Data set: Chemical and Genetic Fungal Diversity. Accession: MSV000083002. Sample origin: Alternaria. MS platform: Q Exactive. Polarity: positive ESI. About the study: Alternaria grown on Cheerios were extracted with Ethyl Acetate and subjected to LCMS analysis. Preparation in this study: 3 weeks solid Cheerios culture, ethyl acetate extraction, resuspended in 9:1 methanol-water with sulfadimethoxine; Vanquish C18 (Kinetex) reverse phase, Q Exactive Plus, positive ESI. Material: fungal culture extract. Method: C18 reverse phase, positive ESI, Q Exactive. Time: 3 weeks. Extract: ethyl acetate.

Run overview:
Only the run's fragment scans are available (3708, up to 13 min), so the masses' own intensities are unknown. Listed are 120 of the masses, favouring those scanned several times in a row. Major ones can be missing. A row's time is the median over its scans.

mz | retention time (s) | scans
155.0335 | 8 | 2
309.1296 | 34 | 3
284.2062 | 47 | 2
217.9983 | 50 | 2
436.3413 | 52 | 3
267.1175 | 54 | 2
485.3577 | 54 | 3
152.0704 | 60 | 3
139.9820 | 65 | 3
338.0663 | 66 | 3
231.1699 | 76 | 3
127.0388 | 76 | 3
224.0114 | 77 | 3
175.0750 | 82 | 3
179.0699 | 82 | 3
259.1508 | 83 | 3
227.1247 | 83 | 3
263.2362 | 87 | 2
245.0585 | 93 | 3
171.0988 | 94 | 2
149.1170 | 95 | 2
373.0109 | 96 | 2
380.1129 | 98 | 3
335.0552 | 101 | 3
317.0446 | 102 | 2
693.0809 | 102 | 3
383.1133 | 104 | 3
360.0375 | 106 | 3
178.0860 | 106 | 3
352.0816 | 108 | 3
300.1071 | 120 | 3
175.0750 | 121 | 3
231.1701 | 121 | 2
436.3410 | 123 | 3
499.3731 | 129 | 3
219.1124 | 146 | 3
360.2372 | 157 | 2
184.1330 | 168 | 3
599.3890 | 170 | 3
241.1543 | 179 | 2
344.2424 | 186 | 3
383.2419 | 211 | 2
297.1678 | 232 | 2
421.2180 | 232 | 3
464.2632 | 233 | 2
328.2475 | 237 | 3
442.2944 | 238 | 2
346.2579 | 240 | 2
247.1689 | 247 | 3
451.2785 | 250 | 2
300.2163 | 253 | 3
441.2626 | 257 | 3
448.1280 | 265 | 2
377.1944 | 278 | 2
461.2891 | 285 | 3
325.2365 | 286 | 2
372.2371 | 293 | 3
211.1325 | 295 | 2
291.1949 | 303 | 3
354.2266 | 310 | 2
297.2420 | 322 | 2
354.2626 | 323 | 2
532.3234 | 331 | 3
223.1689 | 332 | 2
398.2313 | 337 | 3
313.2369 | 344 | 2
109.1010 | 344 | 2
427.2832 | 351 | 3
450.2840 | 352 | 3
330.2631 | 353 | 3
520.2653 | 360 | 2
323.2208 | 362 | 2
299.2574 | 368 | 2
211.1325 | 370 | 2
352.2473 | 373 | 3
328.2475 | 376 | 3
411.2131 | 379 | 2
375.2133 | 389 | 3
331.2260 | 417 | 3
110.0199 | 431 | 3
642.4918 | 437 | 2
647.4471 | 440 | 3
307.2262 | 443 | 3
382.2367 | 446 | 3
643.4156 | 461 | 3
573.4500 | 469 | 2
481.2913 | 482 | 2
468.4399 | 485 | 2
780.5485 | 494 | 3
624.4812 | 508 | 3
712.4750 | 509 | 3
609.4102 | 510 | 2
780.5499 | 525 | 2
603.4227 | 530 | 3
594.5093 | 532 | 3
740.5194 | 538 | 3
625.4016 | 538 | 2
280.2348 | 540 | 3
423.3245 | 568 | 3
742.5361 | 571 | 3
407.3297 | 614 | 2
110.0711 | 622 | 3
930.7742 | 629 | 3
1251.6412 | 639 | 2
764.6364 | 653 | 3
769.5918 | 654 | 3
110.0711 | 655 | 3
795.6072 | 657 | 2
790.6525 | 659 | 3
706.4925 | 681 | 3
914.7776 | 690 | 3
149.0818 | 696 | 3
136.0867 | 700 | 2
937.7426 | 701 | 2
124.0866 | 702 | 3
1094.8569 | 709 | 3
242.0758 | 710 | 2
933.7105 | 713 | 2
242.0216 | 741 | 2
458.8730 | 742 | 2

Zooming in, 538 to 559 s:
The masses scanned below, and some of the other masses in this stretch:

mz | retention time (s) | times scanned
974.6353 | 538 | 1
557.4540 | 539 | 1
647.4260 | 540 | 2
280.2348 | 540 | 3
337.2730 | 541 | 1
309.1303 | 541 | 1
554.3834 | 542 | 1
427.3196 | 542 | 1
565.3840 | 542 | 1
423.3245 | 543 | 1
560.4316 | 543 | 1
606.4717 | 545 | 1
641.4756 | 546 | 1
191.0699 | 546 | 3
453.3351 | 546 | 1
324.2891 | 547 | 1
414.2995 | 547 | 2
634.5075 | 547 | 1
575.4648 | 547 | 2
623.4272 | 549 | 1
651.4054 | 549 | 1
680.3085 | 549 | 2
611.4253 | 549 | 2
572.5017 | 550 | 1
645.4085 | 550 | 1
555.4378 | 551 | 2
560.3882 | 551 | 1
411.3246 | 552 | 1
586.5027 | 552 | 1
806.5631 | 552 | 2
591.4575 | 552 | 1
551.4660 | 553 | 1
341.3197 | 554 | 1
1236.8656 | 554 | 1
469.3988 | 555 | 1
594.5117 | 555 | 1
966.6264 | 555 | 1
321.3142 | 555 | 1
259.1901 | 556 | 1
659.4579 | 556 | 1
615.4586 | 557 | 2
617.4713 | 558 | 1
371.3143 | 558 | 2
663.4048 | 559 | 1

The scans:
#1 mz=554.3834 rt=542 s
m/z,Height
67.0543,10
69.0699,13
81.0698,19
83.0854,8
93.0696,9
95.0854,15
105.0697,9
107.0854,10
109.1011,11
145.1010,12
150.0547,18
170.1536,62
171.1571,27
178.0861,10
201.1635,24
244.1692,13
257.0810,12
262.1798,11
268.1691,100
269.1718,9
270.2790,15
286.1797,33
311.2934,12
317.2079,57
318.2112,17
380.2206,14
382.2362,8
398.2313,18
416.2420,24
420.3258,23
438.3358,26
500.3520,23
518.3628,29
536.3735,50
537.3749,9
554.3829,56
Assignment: Best ion formula, uncertain: C34H52NO5+. Estimated probability 0.61.
Peak formulas, by exact mass: 67.0543 = C5H7+; 69.0699 = C5H9+; 81.0698 = C6H9+; 83.0854 = C6H11+; 93.0696 = C7H9+; 95.0854 = C7H11+; 105.0697 = C8H9+; 107.0854 = C8H11+; 109.1011 = C8H13+; 145.1010 = C11H13+; 150.0547 = C8H8NO2+; 170.1536 = C10H20NO+; 178.0861 = C10H12NO2+; 201.1635 = C15H21+; 244.1692 = C16H22NO+; 257.0810 = C15H13O4+; 262.1798 = C16H24NO2+; 268.1691 = C18H22NO+; 270.2790 = C17H36NO+; 286.1797 = C18H24NO2+; 311.2934 = C20H39O2+; 380.2206 = C24H30NO3+; 382.2362 = C24H32NO3+; 398.2313 = C24H32NO4+; 416.2420 = C24H34NO5+; 420.3258 = C29H42NO+; 438.3358 = C29H44NO2+; 500.3520 = C34H46NO2+; 518.3628 = C34H48NO3+; 536.3735 = C34H50NO4+; 554.3829 = precursor

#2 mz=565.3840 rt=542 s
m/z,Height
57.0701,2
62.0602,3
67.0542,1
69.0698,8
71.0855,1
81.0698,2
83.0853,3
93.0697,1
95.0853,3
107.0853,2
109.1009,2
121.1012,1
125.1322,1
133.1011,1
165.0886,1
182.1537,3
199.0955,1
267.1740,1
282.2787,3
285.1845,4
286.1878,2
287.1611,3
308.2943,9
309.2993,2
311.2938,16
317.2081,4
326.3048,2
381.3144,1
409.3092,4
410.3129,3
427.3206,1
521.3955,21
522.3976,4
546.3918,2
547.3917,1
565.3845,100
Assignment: Best ion formula, uncertain: C34H54NaO5+. This ion alone may not settle the call. Estimated probability 0.54.
Peak formulas, by exact mass: 57.0701 = C4H9+; 67.0542 = C5H7+; 69.0698 = C5H9+; 71.0855 = C5H11+; 81.0698 = C6H9+; 83.0853 = C6H11+; 93.0697 = C7H9+; 95.0853 = C7H11+; 107.0853 = C8H11+; 109.1009 = C8H13+; 125.1322 = C9H17+; 165.0886 = C8H14NaO2+; 199.0955 = C10H15O4+; 267.1740 = C19H23O+; 285.1845 = C19H25O2+; 287.1611 = C16H24NaO3+; 311.2938 = C20H39O2+; 317.2081 = C18H30NaO3+; 381.3144 = C27H41O+; 409.3092 = C28H41O2+; 427.3206 = C28H43O3+; 521.3955 = C33H54NaO3+; 565.3845 = precursor

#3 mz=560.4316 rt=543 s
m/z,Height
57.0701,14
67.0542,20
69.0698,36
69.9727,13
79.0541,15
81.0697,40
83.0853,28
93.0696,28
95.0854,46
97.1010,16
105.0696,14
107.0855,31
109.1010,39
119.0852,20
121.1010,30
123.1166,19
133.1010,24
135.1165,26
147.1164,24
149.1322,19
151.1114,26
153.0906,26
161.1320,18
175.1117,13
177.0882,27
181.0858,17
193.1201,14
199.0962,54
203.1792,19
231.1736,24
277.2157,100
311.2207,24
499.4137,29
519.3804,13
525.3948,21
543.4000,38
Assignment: Best ion formula, uncertain: C34H58NO5+. This scan alone may not settle the call. Estimated probability 0.72.
Peak formulas, by exact mass: 57.0701 = C4H9+; 67.0542 = C5H7+; 69.0698 = C5H9+; 79.0541 = C6H7+; 81.0697 = C6H9+; 83.0853 = C6H11+; 93.0696 = C7H9+; 95.0854 = C7H11+; 97.1010 = C7H13+; 105.0696 = C8H9+; 107.0855 = C8H11+; 109.1010 = C8H13+; 119.0852 = C9H11+; 123.1166 = C9H15+; 135.1165 = C10H15+; 147.1164 = C11H15+; 149.1322 = C11H17+; 151.1114 = C10H15O+; 153.0906 = C9H13O2+; 161.1320 = C12H17+; 175.1117 = C12H15O+; 181.0858 = C10H13O3+; 199.0962 = C10H15O4+; 203.1792 = C15H23+; 231.1736 = C16H23O+; 277.2157 = C18H29O2+; 311.2207 = C18H31O4+; 499.4137 = C33H55O3+

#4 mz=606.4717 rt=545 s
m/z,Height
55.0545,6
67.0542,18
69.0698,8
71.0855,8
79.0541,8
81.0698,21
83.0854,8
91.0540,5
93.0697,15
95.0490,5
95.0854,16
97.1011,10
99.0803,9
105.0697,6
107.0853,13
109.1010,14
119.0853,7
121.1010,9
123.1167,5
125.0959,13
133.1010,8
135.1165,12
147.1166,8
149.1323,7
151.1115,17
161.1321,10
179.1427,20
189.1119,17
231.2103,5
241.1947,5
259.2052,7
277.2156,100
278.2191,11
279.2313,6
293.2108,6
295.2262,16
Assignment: A weak lead: FA 18:3;O, C18H30O3, [2M+NH4]+. This ion alone may not settle the call. Estimated probability 0.50.
Peak formulas, by exact mass: 55.0545 = C4H7+; 67.0542 = C5H7+; 69.0698 = C5H9+; 71.0855 = C5H11+; 79.0541 = C6H7+; 81.0698 = C6H9+; 83.0854 = C6H11+; 91.0540 = C7H7+; 93.0697 = C7H9+; 95.0490 = C6H7O+; 95.0854 = C7H11+; 97.1011 = C7H13+; 99.0803 = C6H11O+; 105.0697 = C8H9+; 107.0853 = C8H11+; 109.1010 = C8H13+; 119.0853 = C9H11+; 123.1167 = C9H15+; 125.0959 = C8H13O+; 135.1165 = C10H15+; 147.1166 = C11H15+; 149.1323 = C11H17+; 151.1115 = C10H15O+; 161.1321 = C12H17+; 179.1427 = C12H19O+; 189.1119 = C9H17O4+; 231.2103 = C17H27+; 241.1947 = C18H25+; 259.2052 = C18H27O+; 277.2156 = C18H29O2+; 279.2313 = C18H31O2+; 293.2108 = C18H29O3+; 295.2262 = C18H31O3+

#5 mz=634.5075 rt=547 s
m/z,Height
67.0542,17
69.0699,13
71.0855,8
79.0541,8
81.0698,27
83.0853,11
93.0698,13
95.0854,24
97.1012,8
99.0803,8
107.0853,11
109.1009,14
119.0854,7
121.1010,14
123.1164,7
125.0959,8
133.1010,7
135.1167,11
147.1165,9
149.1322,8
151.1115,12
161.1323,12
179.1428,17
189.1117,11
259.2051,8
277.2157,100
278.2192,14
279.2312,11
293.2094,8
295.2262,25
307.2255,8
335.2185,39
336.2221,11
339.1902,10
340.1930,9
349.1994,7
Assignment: Small ions: 161.1323 C12H17+, 151.1115 C10H15O+, 149.1322 C11H17+, 147.1165 C11H15+, 135.1167 C10H15+, 125.0959 C8H13O+, 123.1164 C9H15+, 119.0854 C9H11+, 109.1009 C8H13+, 107.0853 C8H11+, 99.0803 C6H11O+, 97.1012 C7H13+, 95.0854 C7H11+, 93.0698 C7H9+, 83.0853 C6H11+, 81.0698 C6H9+, 79.0541 C6H7+, 71.0855 C5H11+, 69.0699 C5H9+, 67.0542 C5H7+.

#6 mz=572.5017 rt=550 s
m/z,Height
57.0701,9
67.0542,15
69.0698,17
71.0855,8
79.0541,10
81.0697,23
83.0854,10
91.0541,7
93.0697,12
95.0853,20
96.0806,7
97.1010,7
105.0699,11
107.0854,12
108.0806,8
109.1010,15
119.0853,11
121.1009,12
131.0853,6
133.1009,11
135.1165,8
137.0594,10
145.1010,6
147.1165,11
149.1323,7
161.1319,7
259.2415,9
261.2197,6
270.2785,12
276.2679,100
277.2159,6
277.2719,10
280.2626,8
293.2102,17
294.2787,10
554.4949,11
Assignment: Best ion formula, uncertain: C37H66NO3+. Estimated probability 0.78.
Peak formulas, by exact mass: 57.0701 = C4H9+; 67.0542 = C5H7+; 69.0698 = C5H9+; 71.0855 = C5H11+; 79.0541 = C6H7+; 81.0697 = C6H9+; 83.0854 = C6H11+; 91.0541 = C7H7+; 93.0697 = C7H9+; 95.0853 = C7H11+; 96.0806 = C6H10N+; 97.1010 = C7H13+; 105.0699 = C8H9+; 107.0854 = C8H11+; 108.0806 = C7H10N+; 109.1010 = C8H13+; 119.0853 = C9H11+; 131.0853 = C10H11+; 135.1165 = C10H15+; 137.0594 = C8H9O2+; 145.1010 = C11H13+; 147.1165 = C11H15+; 149.1323 = C11H17+; 161.1319 = C12H17+; 259.2415 = C19H31+; 270.2785 = C17H36NO+; 276.2679 = C19H34N+; 277.2159 = C18H29O2+; 280.2626 = C18H34NO+; 293.2102 = C18H29O3+; 294.2787 = C19H36NO+

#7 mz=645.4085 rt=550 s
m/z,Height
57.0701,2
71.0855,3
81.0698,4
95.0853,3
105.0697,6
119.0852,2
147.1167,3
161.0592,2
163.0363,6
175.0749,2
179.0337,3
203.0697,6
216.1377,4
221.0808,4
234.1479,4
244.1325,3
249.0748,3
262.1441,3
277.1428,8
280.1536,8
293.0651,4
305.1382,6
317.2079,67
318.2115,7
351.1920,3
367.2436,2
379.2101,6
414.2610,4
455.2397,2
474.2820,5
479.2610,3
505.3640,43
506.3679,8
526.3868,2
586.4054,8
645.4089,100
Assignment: Small ions: 105.0697 C8H9+, 81.0698 C6H9+.

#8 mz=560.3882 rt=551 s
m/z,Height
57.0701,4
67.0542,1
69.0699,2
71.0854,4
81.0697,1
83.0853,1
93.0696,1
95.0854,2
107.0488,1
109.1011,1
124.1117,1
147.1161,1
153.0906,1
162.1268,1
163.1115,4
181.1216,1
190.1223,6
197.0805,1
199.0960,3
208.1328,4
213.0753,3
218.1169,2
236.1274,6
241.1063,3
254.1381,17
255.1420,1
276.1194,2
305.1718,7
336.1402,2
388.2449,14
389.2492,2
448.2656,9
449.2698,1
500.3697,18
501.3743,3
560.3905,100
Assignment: Small ions: 163.1115 C11H15O+, 147.1161 C11H15+, 124.1117 C8H14N+, 109.1011 C8H13+, 107.0488 C7H7O+, 95.0854 C7H11+, 93.0696 C7H9+, 83.0853 C6H11+, 81.0697 C6H9+, 71.0854 C5H11+, 69.0699 C5H9+, 67.0542 C5H7+, 57.0701 C4H9+.

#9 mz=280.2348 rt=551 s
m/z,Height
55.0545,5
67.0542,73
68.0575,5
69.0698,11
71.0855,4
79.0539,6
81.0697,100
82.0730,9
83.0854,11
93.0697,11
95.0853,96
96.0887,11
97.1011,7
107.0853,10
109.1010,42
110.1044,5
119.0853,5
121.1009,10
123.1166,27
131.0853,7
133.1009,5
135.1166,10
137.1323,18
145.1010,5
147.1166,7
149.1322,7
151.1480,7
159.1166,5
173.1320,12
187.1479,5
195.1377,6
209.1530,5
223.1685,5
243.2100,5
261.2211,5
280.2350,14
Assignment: Best ion formula, uncertain: C18H31O2+. Estimated probability 0.89. Class: Fatty Acyls. What was isolated is the M+1 isotope of that ion.

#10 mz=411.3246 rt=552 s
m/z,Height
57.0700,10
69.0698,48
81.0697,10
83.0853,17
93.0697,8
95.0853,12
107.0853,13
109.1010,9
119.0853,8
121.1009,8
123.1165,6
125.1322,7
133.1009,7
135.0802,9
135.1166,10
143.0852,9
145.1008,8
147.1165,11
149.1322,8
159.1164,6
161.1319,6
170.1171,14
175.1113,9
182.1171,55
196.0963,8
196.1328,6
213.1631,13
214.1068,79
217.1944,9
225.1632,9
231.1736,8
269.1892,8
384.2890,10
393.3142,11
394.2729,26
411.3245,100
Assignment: The ion is C28H43O2+. This scan alone may not settle the call. Estimated probability 0.98.
Peak formulas, by exact mass: 57.0700 = C4H9+; 69.0698 = C5H9+; 81.0697 = C6H9+; 83.0853 = C6H11+; 93.0697 = C7H9+; 95.0853 = C7H11+; 107.0853 = C8H11+; 109.1010 = C8H13+; 119.0853 = C9H11+; 123.1165 = C9H15+; 125.1322 = C9H17+; 135.0802 = C9H11O+; 135.1166 = C10H15+; 143.0852 = C11H11+; 145.1008 = C11H13+; 147.1165 = C11H15+; 149.1322 = C11H17+; 159.1164 = C12H15+; 161.1319 = C12H17+; 175.1113 = C12H15O+; 213.1631 = C16H21+; 217.1944 = C16H25+; 225.1632 = C17H21+; 231.1736 = C16H23O+; 269.1892 = C19H25O+; 393.3142 = C28H41O+; 411.3245 = precursor
Structure candidates for C28H44O3 [M+H-H2O]+, most likely first: Ergosterol peroxide, CC(C)C(C)C=CC(C)C1CCC2C1(C)CCC1C23C=CC2(CC(O)CCC12C)OO3, p=8%; CC(C)C(C)C=CC(C)C1CCC2C(=CC3OOCC4=C3CC(O)CC4)CCCC21C, p=4%; other, p=88%

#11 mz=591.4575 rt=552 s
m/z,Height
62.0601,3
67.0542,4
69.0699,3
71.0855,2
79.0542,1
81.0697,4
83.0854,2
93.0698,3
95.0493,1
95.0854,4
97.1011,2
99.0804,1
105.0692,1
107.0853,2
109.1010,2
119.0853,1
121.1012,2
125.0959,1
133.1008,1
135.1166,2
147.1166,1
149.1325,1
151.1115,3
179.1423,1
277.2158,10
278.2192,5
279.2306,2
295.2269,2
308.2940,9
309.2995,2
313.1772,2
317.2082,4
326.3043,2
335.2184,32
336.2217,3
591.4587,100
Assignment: Best ion formula, uncertain: C34H64NaO6+. Estimated probability 0.58.
Peak formulas, by exact mass: 67.0542 = C5H7+; 69.0699 = C5H9+; 71.0855 = C5H11+; 79.0542 = C6H7+; 81.0697 = C6H9+; 83.0854 = C6H11+; 93.0698 = C7H9+; 95.0854 = C7H11+; 97.1011 = C7H13+; 99.0804 = C6H11O+; 107.0853 = C8H11+; 109.1010 = C8H13+; 119.0853 = C9H11+; 125.0959 = C8H13O+; 135.1166 = C10H15+; 151.1115 = C10H15O+; 179.1423 = C12H19O+; 277.2158 = C18H29O2+; 279.2306 = C18H31O2+; 295.2269 = C18H31O3+; 317.2082 = C18H30NaO3+; 335.2184 = C18H32NaO4+; 591.4587 = precursor

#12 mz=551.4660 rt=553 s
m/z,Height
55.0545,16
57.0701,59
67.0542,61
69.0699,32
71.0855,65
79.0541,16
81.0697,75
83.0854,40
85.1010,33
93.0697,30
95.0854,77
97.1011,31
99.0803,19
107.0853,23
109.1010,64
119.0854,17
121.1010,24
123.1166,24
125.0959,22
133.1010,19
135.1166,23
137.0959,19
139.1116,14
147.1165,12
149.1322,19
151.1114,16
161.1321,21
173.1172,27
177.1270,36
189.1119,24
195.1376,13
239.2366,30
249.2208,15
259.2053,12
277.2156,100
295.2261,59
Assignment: Best ion formula, uncertain: C34H63O5+. This ion alone may not settle the call. Estimated probability 0.65.
Peak formulas, by exact mass: 55.0545 = C4H7+; 57.0701 = C4H9+; 67.0542 = C5H7+; 69.0699 = C5H9+; 71.0855 = C5H11+; 79.0541 = C6H7+; 81.0697 = C6H9+; 83.0854 = C6H11+; 85.1010 = C6H13+; 93.0697 = C7H9+; 95.0854 = C7H11+; 97.1011 = C7H13+; 99.0803 = C6H11O+; 107.0853 = C8H11+; 109.1010 = C8H13+; 119.0854 = C9H11+; 123.1166 = C9H15+; 125.0959 = C8H13O+; 135.1166 = C10H15+; 137.0959 = C9H13O+; 139.1116 = C9H15O+; 147.1165 = C11H15+; 149.1322 = C11H17+; 151.1114 = C10H15O+; 161.1321 = C12H17+; 173.1172 = C9H17O3+; 177.1270 = C12H17O+; 189.1119 = C9H17O4+; 195.1376 = C12H19O2+; 239.2366 = C16H31O+; 249.2208 = C17H29O+; 259.2053 = C18H27O+; 277.2156 = C18H29O2+; 295.2261 = C18H31O3+

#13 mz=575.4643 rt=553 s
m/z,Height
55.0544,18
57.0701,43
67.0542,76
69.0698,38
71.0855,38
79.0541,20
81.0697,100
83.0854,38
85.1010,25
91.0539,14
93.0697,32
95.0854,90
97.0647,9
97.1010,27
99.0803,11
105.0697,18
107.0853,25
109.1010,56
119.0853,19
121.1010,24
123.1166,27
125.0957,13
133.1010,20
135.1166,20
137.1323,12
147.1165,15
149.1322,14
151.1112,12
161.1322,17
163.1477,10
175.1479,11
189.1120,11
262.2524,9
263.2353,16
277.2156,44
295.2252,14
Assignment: Best ion formula, uncertain: C36H63O5+.
Peak formulas, by exact mass: 55.0544 = C4H7+; 57.0701 = C4H9+; 67.0542 = C5H7+; 69.0698 = C5H9+; 71.0855 = C5H11+; 79.0541 = C6H7+; 81.0697 = C6H9+; 83.0854 = C6H11+; 85.1010 = C6H13+; 91.0539 = C7H7+; 93.0697 = C7H9+; 95.0854 = C7H11+; 97.0647 = C6H9O+; 97.1010 = C7H13+; 99.0803 = C6H11O+; 105.0697 = C8H9+; 107.0853 = C8H11+; 109.1010 = C8H13+; 119.0853 = C9H11+; 123.1166 = C9H15+; 125.0957 = C8H13O+; 135.1166 = C10H15+; 137.1323 = C10H17+; 147.1165 = C11H15+; 149.1322 = C11H17+; 151.1112 = C10H15O+; 161.1322 = C12H17+; 163.1477 = C12H19+; 175.1479 = C13H19+; 189.1120 = C9H17O4+; 277.2156 = C18H29O2+

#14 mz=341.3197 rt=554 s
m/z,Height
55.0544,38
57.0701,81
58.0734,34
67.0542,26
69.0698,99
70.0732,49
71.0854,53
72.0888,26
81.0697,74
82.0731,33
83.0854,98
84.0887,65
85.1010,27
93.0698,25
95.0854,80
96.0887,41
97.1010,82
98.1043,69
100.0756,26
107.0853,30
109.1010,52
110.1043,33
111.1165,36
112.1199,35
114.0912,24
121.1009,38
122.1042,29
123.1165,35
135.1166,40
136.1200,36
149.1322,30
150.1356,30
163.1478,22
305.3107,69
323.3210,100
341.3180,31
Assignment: The ion is C25H41+. This scan alone may not settle the call. Estimated probability 0.95.
Peak formulas, by exact mass: 55.0544 = C4H7+; 57.0701 = C4H9+; 67.0542 = C5H7+; 69.0698 = C5H9+; 71.0854 = C5H11+; 81.0697 = C6H9+; 83.0854 = C6H11+; 85.1010 = C6H13+; 93.0698 = C7H9+; 95.0854 = C7H11+; 97.1010 = C7H13+; 107.0853 = C8H11+; 109.1010 = C8H13+; 111.1165 = C8H15+; 123.1165 = C9H15+; 135.1166 = C10H15+; 149.1322 = C11H17+; 163.1478 = C12H19+; 341.3180 = precursor

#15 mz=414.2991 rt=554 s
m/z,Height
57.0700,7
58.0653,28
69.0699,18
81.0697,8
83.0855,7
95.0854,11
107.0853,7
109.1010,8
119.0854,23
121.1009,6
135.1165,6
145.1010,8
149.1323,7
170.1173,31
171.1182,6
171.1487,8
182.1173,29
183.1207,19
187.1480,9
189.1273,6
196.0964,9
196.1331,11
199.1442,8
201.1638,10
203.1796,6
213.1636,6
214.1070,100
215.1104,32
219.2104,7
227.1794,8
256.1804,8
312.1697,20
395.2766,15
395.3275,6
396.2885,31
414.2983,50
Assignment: Ion C26H40NO3+, likely [M+H]+ of C26H39NO3; structure open.

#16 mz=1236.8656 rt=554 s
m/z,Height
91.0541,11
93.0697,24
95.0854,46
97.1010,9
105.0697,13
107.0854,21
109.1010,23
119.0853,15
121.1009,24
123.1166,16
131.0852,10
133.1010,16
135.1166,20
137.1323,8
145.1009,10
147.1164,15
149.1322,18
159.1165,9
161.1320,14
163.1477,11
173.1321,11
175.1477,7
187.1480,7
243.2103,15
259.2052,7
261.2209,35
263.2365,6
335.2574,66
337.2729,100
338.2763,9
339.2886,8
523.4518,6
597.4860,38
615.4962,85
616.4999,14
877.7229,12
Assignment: Small ions: 173.1321 C13H17+, 163.1477 C12H19+, 161.1320 C12H17+, 159.1165 C12H15+, 149.1322 C11H17+, 147.1164 C11H15+, 145.1009 C11H13+, 137.1323 C10H17+, 135.1166 C10H15+, 131.0852 C10H11+, 123.1166 C9H15+, 119.0853 C9H11+, 109.1010 C8H13+, 107.0854 C8H11+, 105.0697 C8H9+, 97.1010 C7H13+, 95.0854 C7H11+, 93.0697 C7H9+, 91.0541 C7H7+.

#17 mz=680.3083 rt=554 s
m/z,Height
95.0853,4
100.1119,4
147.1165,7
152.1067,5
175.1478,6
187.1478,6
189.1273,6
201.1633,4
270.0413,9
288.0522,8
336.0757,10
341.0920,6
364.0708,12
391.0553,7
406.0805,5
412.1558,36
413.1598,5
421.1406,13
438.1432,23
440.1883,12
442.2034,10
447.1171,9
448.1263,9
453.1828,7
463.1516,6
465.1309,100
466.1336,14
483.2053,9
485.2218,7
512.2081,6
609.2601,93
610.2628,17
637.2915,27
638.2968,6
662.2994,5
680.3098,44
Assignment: Small ions: 152.1067 C9H14NO+, 147.1165 C11H15+.

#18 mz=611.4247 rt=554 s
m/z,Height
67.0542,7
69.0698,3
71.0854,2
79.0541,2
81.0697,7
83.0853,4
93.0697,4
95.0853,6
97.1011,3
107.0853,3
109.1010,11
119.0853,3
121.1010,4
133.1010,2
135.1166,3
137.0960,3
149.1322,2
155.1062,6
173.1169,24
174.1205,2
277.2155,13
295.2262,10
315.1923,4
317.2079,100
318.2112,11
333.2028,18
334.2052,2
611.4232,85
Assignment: Elutes with scan 4, and together they fit one molecule, C18H30O3, as [2M+NH4]+ there and [2M+Na]+ here. From this scan alone: Small ions: 173.1169 C9H17O3+, 155.1062 C9H15O2+, 109.1010 C8H13+, 95.0853 C7H11+, 81.0697 C6H9+, 67.0542 C5H7+.

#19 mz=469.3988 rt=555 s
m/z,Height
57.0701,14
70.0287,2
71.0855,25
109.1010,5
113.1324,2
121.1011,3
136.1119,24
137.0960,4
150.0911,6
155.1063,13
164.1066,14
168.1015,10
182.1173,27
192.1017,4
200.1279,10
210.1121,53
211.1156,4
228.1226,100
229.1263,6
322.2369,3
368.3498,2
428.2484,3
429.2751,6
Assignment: Ranked ion formulas (unconfirmed): C27H53N2O4+ 0.73. Assuming C27H53N2O4+: assigned ions: 228.1226 C11H18NO4+, 210.1121 C11H16NO3+, 200.1279 C10H18NO3+, 192.1017 C11H14NO2+, 182.1173 C10H16NO2+, 168.1015 C9H14NO2+, 164.1066 C10H14NO+, 155.1063 C9H15O2+, 150.0911 C9H12NO+, 137.0960 C9H13O+, 136.1119 C9H14N+, 109.1010 C8H13+, 71.0855 C5H11+, 57.0701 C4H9+.

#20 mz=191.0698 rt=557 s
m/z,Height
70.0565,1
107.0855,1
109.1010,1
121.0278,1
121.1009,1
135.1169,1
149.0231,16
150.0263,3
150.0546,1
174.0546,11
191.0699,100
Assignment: Likely calcium adduct ion: CaC5H15N2O3+. This scan alone may not settle the call. Estimated probability 0.73.

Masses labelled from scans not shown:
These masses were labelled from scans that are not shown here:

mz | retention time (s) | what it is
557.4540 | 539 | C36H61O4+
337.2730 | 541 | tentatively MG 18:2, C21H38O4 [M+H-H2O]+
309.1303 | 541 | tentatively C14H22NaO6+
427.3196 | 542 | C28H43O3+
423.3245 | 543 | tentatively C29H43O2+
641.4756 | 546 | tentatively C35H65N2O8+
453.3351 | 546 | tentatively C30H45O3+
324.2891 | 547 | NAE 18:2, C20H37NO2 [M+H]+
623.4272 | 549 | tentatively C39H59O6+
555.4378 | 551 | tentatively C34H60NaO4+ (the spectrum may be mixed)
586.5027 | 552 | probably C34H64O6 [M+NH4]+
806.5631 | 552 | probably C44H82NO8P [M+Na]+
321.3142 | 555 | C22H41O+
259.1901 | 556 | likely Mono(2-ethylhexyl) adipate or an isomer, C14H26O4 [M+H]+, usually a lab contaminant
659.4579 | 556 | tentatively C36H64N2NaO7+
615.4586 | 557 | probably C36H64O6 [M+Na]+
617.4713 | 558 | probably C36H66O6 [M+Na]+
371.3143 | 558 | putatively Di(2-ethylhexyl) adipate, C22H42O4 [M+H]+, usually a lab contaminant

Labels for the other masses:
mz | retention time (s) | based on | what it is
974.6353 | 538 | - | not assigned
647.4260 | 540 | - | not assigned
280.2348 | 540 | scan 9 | perhaps an isotope peak of C18H31O2+
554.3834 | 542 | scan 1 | tentatively C34H52NO5+
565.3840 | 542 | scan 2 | tentatively C34H54NaO5+
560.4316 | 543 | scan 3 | tentatively C34H58NO5+
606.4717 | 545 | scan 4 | tentatively FA 18:3;O, C18H30O3 [2M+NH4]+
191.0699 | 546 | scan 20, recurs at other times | probably a calcium adduct ion (perhaps background, or a peak's tail)
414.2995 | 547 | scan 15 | probably C26H39NO3 [M+H]+
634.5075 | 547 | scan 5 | not assigned
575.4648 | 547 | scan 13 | tentatively C36H63O5+
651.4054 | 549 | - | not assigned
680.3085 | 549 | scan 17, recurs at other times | not assigned (perhaps background, or a peak's tail)
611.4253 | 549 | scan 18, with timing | probably [2M+Na]+ of the molecule that gives 606.4717 (tentatively FA 18:3;O)
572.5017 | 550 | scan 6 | tentatively C37H66NO3+
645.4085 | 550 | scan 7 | not assigned
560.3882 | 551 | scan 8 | not assigned
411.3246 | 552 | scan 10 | probably C28H43O2+
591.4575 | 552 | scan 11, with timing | probably [M+Na]+ of the molecule that gives 586.5027 (C34H64O6)
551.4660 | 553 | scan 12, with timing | probably [M+H-H2O]+ of the molecule that gives 586.5027 (C34H64O6)
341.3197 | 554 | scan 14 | probably C25H41+
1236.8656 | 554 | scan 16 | not assigned
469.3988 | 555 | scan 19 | not assigned
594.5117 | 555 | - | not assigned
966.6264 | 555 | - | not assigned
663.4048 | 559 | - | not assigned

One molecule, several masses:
- At 545 s, 2 masses probably come from one molecule, tentatively FA 18:3;O (C18H30O3): 606.4717 [2M+NH4]+ and 611.4253 [2M+Na]+.
- At 552 s, 3 masses probably come from one molecule, C34H64O6: 586.5027 [M+NH4]+, 591.4575 [M+Na]+ and 551.4660 [M+H-H2O]+.